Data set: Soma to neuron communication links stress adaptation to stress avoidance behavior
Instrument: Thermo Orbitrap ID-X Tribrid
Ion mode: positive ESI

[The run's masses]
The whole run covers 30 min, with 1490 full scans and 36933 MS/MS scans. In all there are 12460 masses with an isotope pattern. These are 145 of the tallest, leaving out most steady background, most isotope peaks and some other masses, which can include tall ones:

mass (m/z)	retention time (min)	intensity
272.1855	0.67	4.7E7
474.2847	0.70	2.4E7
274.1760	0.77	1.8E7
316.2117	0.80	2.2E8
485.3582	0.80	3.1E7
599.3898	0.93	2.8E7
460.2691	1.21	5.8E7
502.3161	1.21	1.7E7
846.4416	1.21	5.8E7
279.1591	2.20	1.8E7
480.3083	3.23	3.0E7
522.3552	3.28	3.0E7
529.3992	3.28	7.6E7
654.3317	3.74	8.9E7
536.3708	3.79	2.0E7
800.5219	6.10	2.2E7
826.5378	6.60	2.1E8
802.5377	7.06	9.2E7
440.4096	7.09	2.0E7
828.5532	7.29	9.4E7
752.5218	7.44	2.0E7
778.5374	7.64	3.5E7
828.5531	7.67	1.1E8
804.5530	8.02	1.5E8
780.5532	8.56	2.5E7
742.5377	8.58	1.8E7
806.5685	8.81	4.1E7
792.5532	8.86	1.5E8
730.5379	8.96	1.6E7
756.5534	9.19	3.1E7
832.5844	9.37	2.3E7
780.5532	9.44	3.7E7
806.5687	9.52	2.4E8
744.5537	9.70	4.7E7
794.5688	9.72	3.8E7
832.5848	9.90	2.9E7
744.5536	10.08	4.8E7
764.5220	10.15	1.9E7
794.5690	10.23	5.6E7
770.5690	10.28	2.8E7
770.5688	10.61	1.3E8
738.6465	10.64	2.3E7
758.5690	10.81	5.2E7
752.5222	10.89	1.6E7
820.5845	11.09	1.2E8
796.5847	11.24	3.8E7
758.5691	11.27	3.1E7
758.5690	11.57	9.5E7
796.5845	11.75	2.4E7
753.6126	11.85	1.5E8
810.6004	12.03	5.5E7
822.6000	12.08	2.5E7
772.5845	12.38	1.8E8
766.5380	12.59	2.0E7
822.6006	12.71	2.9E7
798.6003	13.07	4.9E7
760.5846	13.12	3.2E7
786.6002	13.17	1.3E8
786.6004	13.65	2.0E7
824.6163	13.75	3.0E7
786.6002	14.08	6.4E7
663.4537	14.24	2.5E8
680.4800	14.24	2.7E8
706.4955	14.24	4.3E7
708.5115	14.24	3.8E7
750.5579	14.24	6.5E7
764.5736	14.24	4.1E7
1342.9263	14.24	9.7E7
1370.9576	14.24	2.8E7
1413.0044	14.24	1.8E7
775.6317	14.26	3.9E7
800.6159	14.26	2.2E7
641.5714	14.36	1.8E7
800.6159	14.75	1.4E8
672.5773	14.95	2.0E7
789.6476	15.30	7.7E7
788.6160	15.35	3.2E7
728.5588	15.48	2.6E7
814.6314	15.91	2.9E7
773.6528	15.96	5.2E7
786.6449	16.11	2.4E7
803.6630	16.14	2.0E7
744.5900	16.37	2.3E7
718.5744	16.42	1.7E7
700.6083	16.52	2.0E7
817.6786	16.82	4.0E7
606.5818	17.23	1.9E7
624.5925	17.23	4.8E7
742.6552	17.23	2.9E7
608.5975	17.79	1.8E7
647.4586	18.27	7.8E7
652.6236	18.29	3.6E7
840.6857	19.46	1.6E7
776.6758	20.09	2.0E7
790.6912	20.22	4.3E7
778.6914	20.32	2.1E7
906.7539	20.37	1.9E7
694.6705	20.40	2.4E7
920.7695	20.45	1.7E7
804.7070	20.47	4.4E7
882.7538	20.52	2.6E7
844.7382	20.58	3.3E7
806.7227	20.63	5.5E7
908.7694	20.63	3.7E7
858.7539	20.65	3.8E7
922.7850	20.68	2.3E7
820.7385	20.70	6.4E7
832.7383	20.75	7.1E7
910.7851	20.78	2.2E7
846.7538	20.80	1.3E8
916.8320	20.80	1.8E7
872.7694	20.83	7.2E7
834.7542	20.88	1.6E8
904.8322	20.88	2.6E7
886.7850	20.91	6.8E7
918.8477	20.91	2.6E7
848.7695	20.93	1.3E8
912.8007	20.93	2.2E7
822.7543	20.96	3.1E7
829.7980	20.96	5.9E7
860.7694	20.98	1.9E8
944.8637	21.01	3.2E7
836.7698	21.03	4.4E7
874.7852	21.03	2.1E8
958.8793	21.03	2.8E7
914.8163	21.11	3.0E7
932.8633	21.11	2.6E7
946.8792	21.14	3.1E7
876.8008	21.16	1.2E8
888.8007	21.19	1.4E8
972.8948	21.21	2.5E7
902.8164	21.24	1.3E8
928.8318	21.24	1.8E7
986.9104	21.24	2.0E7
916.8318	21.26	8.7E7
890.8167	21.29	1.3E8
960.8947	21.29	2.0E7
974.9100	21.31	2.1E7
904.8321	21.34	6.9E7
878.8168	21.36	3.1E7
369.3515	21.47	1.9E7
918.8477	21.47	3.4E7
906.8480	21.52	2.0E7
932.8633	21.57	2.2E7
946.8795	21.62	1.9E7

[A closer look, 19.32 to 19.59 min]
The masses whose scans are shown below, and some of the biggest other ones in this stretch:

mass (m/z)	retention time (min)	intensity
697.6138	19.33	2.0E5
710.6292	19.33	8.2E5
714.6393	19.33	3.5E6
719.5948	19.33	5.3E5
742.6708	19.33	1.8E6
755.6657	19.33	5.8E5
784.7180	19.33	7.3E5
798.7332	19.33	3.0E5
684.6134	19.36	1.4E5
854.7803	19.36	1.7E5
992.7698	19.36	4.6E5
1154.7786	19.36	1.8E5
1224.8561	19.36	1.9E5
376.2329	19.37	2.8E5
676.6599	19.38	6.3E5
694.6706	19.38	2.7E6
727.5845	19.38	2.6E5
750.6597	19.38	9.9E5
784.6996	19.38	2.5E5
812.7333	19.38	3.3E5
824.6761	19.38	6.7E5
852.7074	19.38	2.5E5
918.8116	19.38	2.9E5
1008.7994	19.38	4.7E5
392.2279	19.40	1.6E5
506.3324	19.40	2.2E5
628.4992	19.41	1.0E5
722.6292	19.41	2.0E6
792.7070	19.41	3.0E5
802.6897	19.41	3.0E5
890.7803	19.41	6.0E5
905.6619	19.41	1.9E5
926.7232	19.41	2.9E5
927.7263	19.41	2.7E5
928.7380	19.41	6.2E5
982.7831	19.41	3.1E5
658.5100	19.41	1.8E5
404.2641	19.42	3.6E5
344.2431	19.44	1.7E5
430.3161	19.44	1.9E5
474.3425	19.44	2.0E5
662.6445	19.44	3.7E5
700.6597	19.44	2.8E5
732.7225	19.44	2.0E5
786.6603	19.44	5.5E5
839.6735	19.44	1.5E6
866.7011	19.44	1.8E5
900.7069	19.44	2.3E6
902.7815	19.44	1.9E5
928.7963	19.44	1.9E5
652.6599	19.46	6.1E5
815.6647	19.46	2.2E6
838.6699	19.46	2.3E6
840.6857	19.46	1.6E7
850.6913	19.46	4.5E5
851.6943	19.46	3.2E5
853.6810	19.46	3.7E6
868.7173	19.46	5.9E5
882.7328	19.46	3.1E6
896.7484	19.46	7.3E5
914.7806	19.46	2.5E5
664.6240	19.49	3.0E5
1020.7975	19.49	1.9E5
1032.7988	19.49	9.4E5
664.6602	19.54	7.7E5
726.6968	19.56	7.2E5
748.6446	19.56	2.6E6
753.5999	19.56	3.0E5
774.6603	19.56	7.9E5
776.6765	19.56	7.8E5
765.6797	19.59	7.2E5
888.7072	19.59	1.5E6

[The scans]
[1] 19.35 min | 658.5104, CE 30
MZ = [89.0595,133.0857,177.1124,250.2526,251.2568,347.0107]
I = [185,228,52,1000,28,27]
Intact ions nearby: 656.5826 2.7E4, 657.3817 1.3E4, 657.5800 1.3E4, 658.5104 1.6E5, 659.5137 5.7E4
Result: Ion formula C33H72NO11+; adduct and structure open. Confidence 0.93. Likely class: Organooxygen compounds. A better scan would help confirm this.
Peak formulas, by exact mass: 89.0595 = C4H9O2+ | 133.0857 = C6H13O3+ | 177.1124 = C8H17O4+ | 250.2526 = C17H32N+

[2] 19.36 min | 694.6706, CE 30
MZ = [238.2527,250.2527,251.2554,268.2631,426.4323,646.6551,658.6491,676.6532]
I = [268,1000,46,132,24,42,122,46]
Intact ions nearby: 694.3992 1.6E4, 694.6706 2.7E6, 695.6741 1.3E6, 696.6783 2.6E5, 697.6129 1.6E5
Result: Ion formula C44H88NO4+; adduct and structure open. Confidence 1.00. Likely class: Sphingolipids.
Peak formulas, by exact mass: 238.2527 = C16H32N+ | 250.2527 = C17H32N+ | 268.2631 = C17H34NO+ | 658.6491 = C44H84NO2+

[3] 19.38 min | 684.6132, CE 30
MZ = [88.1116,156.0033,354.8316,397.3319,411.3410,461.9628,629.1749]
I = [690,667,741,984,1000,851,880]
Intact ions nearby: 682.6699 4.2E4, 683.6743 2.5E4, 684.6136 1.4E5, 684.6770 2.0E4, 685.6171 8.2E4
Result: Ion formula probably C41H82NO6+. Much of the strong signal is not assigned to this ion.

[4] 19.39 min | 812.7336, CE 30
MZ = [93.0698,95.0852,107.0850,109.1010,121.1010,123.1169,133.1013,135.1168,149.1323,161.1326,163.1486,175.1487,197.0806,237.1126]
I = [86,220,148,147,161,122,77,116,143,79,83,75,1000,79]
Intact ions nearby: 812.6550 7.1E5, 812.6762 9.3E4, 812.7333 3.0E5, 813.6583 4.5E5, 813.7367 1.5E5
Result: Small ions: 161.1326 C12H17+, 149.1323 C11H17+, 135.1168 C10H15+, 133.1013 C10H13+, 123.1169 C9H15+, 121.1010 C9H13+, 109.1010 C8H13+, 107.0850 C8H11+, 95.0852 C7H11+, 93.0698 C7H9+. The spectrum may be mixed.

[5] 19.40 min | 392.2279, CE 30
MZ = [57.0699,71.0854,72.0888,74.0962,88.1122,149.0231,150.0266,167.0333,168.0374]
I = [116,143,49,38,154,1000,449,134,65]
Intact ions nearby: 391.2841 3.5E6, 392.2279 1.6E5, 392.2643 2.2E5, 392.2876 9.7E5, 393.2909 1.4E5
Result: Ion formula probably C18H34NO8+. Another ion of the same compound would help confirm this. Confidence 0.63. The spectrum may be mixed.
Peak formulas, by exact mass: 57.0699 = C4H9+ | 71.0854 = C5H11+ | 88.1122 = C5H14N+ | 149.0231 = C8H5O3+ | 167.0333 = C8H7O4+

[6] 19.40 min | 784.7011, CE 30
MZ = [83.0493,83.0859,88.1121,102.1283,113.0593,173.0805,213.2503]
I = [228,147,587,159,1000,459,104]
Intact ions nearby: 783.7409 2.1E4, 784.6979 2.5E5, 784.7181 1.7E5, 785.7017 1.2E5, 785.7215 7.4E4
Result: Small ions: 173.0805 C8H13O4+, 113.0593 C6H9O2+, 88.1121 C5H14N+, 83.0493 C5H7O+.

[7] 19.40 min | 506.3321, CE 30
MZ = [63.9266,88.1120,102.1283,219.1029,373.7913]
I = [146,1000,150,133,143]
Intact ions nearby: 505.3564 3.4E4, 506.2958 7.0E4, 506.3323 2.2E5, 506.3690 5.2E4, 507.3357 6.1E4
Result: Small ions: 88.1120 C5H14N+. Tentative formulas, best first: C25H48NO9+ 0.20.

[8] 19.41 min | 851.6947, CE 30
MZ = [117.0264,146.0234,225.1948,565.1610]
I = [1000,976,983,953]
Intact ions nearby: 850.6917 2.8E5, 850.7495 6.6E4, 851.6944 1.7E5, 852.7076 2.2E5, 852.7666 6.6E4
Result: Ion formula probably C54H92NO6+. The selected precursor is its M+1 isotope peak.

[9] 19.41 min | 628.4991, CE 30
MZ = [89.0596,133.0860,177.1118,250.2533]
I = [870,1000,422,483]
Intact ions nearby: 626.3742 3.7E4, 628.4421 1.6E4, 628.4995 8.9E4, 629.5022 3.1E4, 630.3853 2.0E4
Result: Ion formula probably C32H70NO10+. Confidence 0.72.
Peak formulas, by exact mass: 89.0596 = C4H9O2+ | 133.0860 = C6H13O3+ | 177.1118 = C8H17O4+ | 250.2533 = C17H32N+

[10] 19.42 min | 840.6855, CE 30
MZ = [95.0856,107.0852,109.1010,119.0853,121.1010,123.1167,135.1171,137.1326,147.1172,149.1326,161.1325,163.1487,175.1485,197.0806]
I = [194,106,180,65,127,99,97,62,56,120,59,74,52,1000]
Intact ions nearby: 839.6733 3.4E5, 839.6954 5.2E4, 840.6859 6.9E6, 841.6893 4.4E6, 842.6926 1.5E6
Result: Small ions: 161.1325 C12H17+, 149.1326 C11H17+, 137.1326 C10H17+, 135.1171 C10H15+, 123.1167 C9H15+, 121.1010 C9H13+, 119.0853 C9H11+, 109.1010 C8H13+, 107.0852 C8H11+, 95.0856 C7H11+.

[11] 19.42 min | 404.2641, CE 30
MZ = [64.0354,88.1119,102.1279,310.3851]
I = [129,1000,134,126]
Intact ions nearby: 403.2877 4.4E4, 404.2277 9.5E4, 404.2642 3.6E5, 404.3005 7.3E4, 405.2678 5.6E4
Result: Ion formula probably C20H38NO7+. A better scan would help confirm this. Confidence 0.84.
Peak formulas, by exact mass: 88.1119 = C5H14N+ | 102.1279 = C6H16N+

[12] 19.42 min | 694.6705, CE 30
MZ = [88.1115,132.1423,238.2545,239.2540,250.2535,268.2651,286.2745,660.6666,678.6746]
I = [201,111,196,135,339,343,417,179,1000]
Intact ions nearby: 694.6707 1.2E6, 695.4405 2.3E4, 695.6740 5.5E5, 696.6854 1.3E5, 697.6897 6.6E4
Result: Ion formula C44H88NO4+; adduct and structure open.

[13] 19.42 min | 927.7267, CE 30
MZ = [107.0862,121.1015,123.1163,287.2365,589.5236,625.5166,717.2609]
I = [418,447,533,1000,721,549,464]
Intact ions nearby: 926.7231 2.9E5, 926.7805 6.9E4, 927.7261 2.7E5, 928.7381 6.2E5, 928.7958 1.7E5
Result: Ion formula probably C60H96NO6+.

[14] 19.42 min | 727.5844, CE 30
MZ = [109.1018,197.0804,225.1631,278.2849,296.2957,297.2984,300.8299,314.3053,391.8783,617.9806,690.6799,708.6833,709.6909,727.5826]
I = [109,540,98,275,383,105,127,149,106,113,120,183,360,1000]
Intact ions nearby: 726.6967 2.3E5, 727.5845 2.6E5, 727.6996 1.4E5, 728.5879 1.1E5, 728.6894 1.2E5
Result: Ion formula C44H80NaO6+; adduct and structure open. Another ion of the same compound would help confirm this. Much of the strong signal is not assigned to this ion.

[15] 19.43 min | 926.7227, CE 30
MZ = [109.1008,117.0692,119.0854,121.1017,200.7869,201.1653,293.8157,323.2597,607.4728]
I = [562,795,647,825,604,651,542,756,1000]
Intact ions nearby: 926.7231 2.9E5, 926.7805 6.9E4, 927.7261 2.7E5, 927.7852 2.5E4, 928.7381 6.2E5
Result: Ion formula probably C60H96NO6+. Confidence 0.77.
Peak formulas, by exact mass: 109.1008 = C8H13+ | 117.0692 = C9H9+ | 119.0854 = C9H11+ | 121.1017 = C9H13+ | 323.2597 = C23H33N+• | 607.4728 = C40H63O4+

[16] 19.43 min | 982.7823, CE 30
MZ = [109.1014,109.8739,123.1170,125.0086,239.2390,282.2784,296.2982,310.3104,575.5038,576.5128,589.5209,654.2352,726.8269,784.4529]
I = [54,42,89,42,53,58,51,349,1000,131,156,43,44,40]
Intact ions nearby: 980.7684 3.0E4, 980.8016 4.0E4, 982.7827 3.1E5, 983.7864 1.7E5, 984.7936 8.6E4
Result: Tentatively CCCCCCC=CCCCCCCCC(=O)OC(COC(=O)CCCCCCCC=CCCCCCCCC)COP(=O)(O)OCCNC(=O)CCCCCCCCCCCCCCCCC or a related isomer (C57H108NO9P, [M+H]+). Confidence 0.52. Likely class: Glycerophospholipids.
Peak formulas, by exact mass: 109.1014 = C8H13+ | 123.1170 = C9H15+ | 282.2784 = C18H36NO+ | 310.3104 = C20H40NO+ | 575.5038 = C37H67O4+

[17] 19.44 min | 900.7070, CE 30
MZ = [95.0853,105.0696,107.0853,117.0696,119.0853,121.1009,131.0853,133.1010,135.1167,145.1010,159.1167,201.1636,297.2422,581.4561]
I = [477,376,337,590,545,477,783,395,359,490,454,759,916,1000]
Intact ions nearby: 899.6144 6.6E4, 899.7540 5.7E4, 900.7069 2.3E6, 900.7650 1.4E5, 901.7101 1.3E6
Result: Level 3: TG 55:11 | C58H90O6 | [M+NH4]+.
Peak formulas, by exact mass: 95.0853 = C7H11+ | 105.0696 = C8H9+ | 107.0853 = C8H11+ | 117.0696 = C9H9+ | 119.0853 = C9H11+ | 121.1009 = C9H13+ | 131.0853 = C10H11+ | 133.1010 = C10H13+ | 135.1167 = C10H15+ | 145.1010 = C11H13+ | 159.1167 = C12H15+ | 201.1636 = C15H21+ | 297.2422 = C18H33O3+ | 581.4561 = C38H61O4+

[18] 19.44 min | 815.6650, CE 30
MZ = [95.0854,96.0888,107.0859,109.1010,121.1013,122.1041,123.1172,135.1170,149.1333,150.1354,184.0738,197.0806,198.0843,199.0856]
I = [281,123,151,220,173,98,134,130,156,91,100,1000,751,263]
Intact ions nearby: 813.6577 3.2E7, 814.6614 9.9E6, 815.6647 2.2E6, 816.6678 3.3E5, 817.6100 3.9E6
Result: Small ions: 135.1170 C10H15+, 121.1013 C9H13+, 109.1010 C8H13+, 95.0854 C7H11+.

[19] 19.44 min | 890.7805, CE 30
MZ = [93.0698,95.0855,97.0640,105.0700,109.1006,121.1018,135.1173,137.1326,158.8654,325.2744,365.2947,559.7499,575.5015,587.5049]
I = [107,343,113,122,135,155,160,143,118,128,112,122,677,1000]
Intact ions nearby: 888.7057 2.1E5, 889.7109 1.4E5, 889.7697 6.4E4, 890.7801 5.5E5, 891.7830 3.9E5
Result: C55H104NO7+; most likely C55H100O7 as [M+NH4]+. No structure assigned. Confidence 0.82.
Peak formulas, by exact mass: 93.0698 = C7H9+ | 95.0855 = C7H11+ | 97.0640 = C6H9O+ | 105.0700 = C8H9+ | 109.1006 = C8H13+ | 121.1018 = C9H13+ | 135.1173 = C10H15+ | 137.1326 = C10H17+ | 575.5015 = C37H67O4+

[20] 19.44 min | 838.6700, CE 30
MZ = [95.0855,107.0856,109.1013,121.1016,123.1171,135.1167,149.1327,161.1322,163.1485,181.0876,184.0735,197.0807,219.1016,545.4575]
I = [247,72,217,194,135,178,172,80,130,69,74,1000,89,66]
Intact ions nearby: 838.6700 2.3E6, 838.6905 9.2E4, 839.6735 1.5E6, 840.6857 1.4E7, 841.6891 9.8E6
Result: Small ions: 161.1322 C12H17+, 135.1167 C10H15+, 123.1171 C9H15+, 109.1013 C8H13+, 107.0856 C8H11+, 95.0855 C7H11+.

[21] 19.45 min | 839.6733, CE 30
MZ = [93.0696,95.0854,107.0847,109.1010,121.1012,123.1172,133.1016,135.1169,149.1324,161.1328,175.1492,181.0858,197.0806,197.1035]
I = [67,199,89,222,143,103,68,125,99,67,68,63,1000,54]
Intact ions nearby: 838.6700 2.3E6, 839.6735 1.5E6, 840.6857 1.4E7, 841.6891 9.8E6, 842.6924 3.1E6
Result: Small ions: 149.1324 C11H17+, 135.1169 C10H15+, 121.1012 C9H13+, 109.1010 C8H13+, 95.0854 C7H11+, 93.0696 C7H9+.

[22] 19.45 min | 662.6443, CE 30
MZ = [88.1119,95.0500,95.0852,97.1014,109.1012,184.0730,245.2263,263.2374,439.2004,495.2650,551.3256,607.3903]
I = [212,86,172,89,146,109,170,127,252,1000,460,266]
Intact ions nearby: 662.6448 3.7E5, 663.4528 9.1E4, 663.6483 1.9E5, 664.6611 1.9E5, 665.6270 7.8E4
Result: Ion formula C43H84NO3+; adduct and structure open. A better scan would help confirm this. Much of the strong signal is not assigned to this ion.

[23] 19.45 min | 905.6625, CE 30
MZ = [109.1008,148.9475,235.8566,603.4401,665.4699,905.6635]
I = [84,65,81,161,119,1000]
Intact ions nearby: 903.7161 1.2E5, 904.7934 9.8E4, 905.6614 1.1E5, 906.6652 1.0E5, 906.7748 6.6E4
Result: Appears at about the same time as scan 17, and together they fit one molecule, C58H90O6, as [M+NH4]+ there and [M+Na]+ here. The ion is then C58H90NaO6+.

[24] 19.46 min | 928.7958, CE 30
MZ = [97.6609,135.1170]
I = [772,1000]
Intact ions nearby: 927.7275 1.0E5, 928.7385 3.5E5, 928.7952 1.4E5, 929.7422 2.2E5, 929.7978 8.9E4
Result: Ion formula probably C58H106NO7+. A better scan would help confirm this. Confidence 0.70. The spectrum may be mixed.
Peak formulas, by exact mass: 135.1170 = C10H15+
Structure candidates for C58H102O7 [M+NH4]+, most likely first: 0.07 CCCCCCCCCCC=CCCCCCCCCCCCC(=O)OCC1OC(OC2CCC3(C)C(=CCC4C3CCC3(C)C(C(C)CCC(C)C(C)C)CCC43)C2)C(O)C(O)C1O | 0.04 CCCCCCCCCCCCCCCCCCCCCCCC(=O)OCC1OC(OC2CCC3(C)C(=CCC4C3CCC3(C)C(C(C)C=CC(C)C(C)C)CCC43)C2)C(O)C(O)C1O | 0.03 CCCCCCCCCCCCCCCCCCCCCCC(=O)OCC1OC(OC2CCC3(C)C(=CCC4C3CCC3(C)C(C(C)C=CC(CC)C(C)C)CCC43)C2)C(O)C(O)C1O | 0.86 none of these

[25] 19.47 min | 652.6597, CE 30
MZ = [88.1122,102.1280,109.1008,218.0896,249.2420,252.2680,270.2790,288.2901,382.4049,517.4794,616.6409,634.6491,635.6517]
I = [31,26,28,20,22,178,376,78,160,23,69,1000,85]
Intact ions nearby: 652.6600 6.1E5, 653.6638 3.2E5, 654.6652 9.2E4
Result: C42H86NO3+; most likely C42H85NO3 as [M+H]+. No structure assigned. Confidence 1.00. Likely class: Sphingolipids.
Peak formulas, by exact mass: 252.2680 = C17H34N+ | 270.2790 = C17H36NO+ | 288.2901 = C17H38NO2+ | 634.6491 = C42H84NO2+

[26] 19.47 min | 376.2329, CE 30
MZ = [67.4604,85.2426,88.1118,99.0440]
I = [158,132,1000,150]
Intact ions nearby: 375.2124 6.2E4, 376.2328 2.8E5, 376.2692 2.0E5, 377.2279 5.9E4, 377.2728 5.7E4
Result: Ion formula probably C18H34NO7+. A better scan would help confirm this. Confidence 0.84.
Peak formulas, by exact mass: 88.1118 = C5H14N+ | 99.0440 = C5H7O2+

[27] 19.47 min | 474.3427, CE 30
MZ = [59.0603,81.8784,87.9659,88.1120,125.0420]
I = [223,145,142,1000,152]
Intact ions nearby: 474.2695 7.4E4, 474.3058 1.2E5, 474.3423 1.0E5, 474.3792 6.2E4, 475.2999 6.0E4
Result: Small ions: 88.1120 C5H14N+, 59.0603 C2H7N2+. The spectrum may be mixed.

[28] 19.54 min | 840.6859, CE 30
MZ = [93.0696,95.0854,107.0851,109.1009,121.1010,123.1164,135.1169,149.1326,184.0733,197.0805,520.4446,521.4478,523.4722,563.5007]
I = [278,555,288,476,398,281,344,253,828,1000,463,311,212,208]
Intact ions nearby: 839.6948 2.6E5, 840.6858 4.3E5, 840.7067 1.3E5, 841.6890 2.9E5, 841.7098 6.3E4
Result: The ion is best explained as C49H95NO7P+.
Peak formulas, by exact mass: 93.0696 = C7H9+ | 95.0854 = C7H11+ | 107.0851 = C8H11+ | 109.1009 = C8H13+ | 121.1010 = C9H13+ | 123.1164 = C9H15+ | 135.1169 = C10H15+ | 149.1326 = C11H17+ | 184.0733 = C5H15NO4P+ | 197.0805 = C10H13O4+ | 523.4722 = C33H63O4+

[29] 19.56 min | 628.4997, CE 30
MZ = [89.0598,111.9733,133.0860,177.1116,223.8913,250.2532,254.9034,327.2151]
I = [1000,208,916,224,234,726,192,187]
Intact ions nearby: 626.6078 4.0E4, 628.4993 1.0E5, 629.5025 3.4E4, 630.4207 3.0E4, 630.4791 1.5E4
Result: Ion formula C32H70NO10+; adduct and structure open. Confidence 0.96. Likely class: Organooxygen compounds.
Peak formulas, by exact mass: 89.0598 = C4H9O2+ | 133.0860 = C6H13O3+ | 177.1116 = C8H17O4+ | 250.2532 = C17H32N+ | 327.2151 = C18H31O5+

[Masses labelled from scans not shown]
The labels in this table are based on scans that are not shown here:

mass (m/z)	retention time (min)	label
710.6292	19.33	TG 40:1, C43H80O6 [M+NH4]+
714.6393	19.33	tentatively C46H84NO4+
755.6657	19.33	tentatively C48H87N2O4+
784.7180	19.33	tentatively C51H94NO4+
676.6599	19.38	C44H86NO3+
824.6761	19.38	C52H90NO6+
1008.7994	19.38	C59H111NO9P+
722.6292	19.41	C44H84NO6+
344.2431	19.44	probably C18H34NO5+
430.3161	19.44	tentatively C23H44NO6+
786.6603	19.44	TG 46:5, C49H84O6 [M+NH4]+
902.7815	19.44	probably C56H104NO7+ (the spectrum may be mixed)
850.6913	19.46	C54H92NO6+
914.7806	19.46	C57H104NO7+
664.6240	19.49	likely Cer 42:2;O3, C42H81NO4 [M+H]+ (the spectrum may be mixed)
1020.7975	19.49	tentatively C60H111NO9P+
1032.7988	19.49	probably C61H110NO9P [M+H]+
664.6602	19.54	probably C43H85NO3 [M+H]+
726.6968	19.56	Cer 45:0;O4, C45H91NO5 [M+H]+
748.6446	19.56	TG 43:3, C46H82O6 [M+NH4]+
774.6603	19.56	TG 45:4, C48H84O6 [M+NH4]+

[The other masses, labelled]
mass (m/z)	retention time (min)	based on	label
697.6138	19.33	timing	probably [M+H]+ of the molecule that gives 714.6393 (tentatively C46H80O4)
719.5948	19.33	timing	probably [M+Na]+ of the molecule that gives 714.6393 (tentatively C46H80O4)
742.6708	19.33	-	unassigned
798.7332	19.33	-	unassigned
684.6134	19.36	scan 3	tentatively C41H82NO6+ (the spectrum may be mixed)
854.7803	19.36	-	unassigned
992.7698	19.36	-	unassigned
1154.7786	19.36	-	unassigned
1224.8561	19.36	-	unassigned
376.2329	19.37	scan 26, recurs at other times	tentatively C18H34NO7+ (perhaps background, or a peak's tail)
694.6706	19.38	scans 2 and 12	C44H88NO4+
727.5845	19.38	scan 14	probably C44H80NaO6+ (the spectrum may be mixed)
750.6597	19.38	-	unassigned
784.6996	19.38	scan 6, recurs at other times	unassigned (perhaps background, or a peak's tail)
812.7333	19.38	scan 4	unassigned
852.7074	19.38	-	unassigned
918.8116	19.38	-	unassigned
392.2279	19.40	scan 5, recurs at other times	tentatively C18H34NO8+ (the spectrum may be mixed) (perhaps background, or a peak's tail)
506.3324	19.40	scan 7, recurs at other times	unassigned (perhaps background, or a peak's tail)
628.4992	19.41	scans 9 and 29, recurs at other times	tentatively C32H70NO10+ (perhaps background, or a peak's tail)
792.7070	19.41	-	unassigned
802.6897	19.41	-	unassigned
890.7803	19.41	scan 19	probably C55H100O7 [M+NH4]+
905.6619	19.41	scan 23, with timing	probably [M+Na]+ of the molecule that gives 900.7069 (TG 55:11)
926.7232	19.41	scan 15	tentatively C60H96NO6+
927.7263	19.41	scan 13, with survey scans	probably an isotope peak of 926.7232
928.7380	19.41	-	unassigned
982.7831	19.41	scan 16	tentatively CCCCCCC=CCCCCCCCC(=O)OC(COC(=O)CCCCCCCC=CCCCCCCCC)COP(=O)(O)OCCNC(=O)CCCCCCCCCCCCCCCCC or an isomer, C57H108NO9P [M+H]+
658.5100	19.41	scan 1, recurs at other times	probably C33H72NO11+ (perhaps background, or a peak's tail)
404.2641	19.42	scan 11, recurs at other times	tentatively C20H38NO7+ (perhaps background, or a peak's tail)
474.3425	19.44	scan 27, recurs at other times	unassigned (perhaps background, or a peak's tail)
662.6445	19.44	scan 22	probably C43H84NO3+ (the spectrum may be mixed)
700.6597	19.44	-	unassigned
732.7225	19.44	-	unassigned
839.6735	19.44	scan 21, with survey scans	probably an isotope peak of 838.6699
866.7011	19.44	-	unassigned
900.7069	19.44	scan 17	TG 55:11, C58H90O6 [M+NH4]+
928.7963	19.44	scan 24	tentatively C58H106NO7+ (the spectrum may be mixed)
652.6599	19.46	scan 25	probably C42H85NO3 [M+H]+
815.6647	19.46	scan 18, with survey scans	probably an isotope peak of 812.6546
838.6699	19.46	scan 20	unassigned
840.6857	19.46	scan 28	C49H95NO7P+
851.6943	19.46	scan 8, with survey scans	probably an isotope peak of 850.6913
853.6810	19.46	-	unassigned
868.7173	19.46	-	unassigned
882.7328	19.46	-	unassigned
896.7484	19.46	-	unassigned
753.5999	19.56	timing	probably [M+Na]+ of the molecule that gives 748.6446 (TG 43:3)
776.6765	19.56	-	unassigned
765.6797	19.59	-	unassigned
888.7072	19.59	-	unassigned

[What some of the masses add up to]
- At 19.33 min, 3 masses probably come from one molecule, C46H80O4: 714.6393 [M+NH4]+, 697.6138 [M+H]+ and 719.5948 [M+Na]+.
- At 19.44 min, 2 masses probably come from one molecule, TG 55:11 (C58H90O6): 900.7069 [M+NH4]+ and 905.6619 [M+Na]+.
- At 19.56 min, 2 masses probably come from one molecule, TG 43:3 (C46H82O6): 748.6446 [M+NH4]+ and 753.5999 [M+Na]+.